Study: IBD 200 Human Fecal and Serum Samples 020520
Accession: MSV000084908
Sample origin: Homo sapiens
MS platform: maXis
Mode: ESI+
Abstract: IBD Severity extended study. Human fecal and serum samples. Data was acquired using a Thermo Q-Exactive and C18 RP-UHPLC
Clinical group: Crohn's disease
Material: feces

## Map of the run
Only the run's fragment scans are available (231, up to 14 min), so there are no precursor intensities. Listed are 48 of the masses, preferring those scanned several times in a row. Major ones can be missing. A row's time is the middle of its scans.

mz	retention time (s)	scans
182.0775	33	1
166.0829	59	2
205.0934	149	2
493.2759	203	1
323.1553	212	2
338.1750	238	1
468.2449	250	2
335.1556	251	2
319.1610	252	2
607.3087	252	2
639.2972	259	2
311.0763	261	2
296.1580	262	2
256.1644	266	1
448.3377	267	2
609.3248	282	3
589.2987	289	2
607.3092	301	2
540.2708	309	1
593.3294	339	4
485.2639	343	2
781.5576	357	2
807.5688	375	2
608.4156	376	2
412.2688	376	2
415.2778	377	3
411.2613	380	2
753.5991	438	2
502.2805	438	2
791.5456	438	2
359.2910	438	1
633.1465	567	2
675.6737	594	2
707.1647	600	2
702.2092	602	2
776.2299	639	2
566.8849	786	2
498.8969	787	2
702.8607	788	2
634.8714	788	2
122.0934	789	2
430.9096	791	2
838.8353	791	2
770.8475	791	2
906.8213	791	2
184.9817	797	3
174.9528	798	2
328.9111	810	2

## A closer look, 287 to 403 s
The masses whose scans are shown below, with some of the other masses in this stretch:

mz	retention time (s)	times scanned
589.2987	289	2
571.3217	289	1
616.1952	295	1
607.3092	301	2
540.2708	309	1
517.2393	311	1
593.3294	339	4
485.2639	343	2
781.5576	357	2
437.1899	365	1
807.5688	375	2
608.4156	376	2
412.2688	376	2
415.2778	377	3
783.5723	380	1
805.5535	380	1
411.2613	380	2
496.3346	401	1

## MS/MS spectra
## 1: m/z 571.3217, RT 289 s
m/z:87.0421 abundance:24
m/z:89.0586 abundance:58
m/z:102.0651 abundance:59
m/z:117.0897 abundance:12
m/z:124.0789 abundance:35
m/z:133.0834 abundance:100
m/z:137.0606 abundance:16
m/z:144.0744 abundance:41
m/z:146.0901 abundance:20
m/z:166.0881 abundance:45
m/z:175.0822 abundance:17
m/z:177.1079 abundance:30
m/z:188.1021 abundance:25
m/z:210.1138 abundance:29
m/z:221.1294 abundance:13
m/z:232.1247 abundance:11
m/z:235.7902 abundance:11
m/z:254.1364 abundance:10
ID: Tentative composition C32H44N4NaO4+. This ion alone may not settle the call. Confidence 0.63.
Peak assignments: m/z 102.0651 C3H8N3O+ | m/z 137.0606 C8H9O2+ | m/z 144.0744 C3H11N3NaO2+ | m/z 166.0881 C9H12NO2+ | m/z 210.1138 C11H16NO3+

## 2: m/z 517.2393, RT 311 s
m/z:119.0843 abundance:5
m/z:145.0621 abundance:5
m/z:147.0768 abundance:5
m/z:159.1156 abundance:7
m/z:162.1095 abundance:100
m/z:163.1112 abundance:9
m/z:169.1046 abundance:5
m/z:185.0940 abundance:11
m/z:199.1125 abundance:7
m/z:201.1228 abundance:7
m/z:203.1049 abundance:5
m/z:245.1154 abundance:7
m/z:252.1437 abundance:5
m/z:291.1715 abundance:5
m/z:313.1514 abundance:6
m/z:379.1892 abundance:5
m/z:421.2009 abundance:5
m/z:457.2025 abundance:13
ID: Tentative composition C28H37O9+. This scan alone may not settle the call. Much of the strong signal is not assigned to this ion.

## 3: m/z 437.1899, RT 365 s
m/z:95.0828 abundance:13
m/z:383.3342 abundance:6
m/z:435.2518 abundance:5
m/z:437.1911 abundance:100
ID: Tentative composition C24H30NaO6+. This scan alone may not settle the call. Confidence 0.82.

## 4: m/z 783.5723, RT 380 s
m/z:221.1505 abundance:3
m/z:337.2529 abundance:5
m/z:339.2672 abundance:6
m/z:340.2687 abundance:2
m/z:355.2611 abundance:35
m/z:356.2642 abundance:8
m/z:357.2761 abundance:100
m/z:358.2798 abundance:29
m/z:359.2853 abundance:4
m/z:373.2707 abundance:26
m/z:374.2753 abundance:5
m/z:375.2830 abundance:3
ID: [M+H]+ of C48H78O8; a weak lead is CC(CCC(=O)O)C1CCC2C3C(O)CC4CC(OC(=O)CCC(C)C5CCC6C7C(O)CC8CC(O)CCC8(C)C7CC(O)C56C)CCC4(C)C3CCC12C or something close to it. Confidence 0.52.
Peak assignments: m/z 337.2529 C24H33O+ | m/z 339.2672 C24H35O+ | m/z 355.2611 C24H35O2+ | m/z 357.2761 C24H37O2+ | m/z 373.2707 C24H37O3+
Ranked candidates for C48H78O8 [M+H]+: CC(CCC(=O)O)C1CCC2C3C(O)CC4CC(OC(=O)CCC(C)C5CCC6C7C(O)CC8CC(O)CCC8(C)C7CC(O)C56C)CCC4(C)C3CCC12C 0.38 | CC(CCC(=O)OC1CCC2(C)C(C1)CC(O)C1C2CC(O)C2(C)C(C(C)CCC(=O)O)CCC12)C1CCC2C3CCC4CC(O)CCC4(C)C3CC(O)C12C 0.10 | CC(CCC(=O)OC1CCC2(C)C(C1)CC(O)C1C2CC(O)C2(C)C(C(C)CCC(=O)O)CCC12)C1CCC2C3C(O)CC4CC(O)CCC4(C)C3CCC12C 0.07 | other 0.45

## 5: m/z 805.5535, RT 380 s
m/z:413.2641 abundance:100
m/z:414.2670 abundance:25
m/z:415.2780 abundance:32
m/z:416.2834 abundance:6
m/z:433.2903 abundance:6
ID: Elutes with scan 4, and the two masses fit one molecule, C48H78O8, as [M+H]+ there and [M+Na]+ here. The ion is then C48H78NaO8+.
Peak assignments: m/z 415.2780 C24H40NaO4+

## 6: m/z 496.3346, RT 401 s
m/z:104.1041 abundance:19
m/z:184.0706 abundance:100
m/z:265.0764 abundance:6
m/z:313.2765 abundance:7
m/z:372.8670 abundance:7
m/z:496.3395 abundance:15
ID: Composition C24H51NO7P+; not identified further.

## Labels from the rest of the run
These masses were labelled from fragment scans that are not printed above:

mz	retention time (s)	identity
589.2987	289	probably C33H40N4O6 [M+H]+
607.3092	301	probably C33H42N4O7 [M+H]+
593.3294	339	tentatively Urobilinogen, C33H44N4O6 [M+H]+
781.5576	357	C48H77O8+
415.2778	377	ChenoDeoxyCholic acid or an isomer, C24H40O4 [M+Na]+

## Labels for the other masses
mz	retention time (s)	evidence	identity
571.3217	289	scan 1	tentatively C32H44N4NaO4+
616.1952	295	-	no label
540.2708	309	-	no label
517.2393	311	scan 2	tentatively C28H37O9+ (the spectrum may be mixed)
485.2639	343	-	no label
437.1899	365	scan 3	tentatively C24H30NaO6+
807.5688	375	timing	probably [2M+Na]+ of the molecule that gives 415.2778 (ChenoDeoxyCholic acid or an isomer)
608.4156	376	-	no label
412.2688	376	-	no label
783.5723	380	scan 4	tentatively CC(CCC(=O)O)C1CCC2C3C(O)CC4CC(OC(=O)CCC(C)C5CCC6C7C(O)CC8CC(O)CCC8(C)C7CC(O)C56C)CCC4(C)C3CCC12C or an isomer, C48H78O8 [M+H]+
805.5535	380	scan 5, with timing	probably [M+Na]+ of the molecule that gives 783.5723 (C48H78O8)
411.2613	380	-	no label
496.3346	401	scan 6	probably C24H51NO7P+

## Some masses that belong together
- At 377 s, 2 masses probably come from one molecule, ChenoDeoxyCholic acid or an isomer (C24H40O4): 415.2778 [M+Na]+ and 807.5688 [2M+Na]+.
- At 380 s, 2 masses probably come from one molecule, tentatively CC(CCC(=O)O)C1CCC2C3C(O)CC4CC(OC(=O)CCC(C)C5CCC6C7C(O)CC8CC(O)CCC8(C)C7CC(O)C56C)CCC4(C)C3CCC12C or an isomer (C48H78O8): 783.5723 [M+H]+ and 805.5535 [M+Na]+.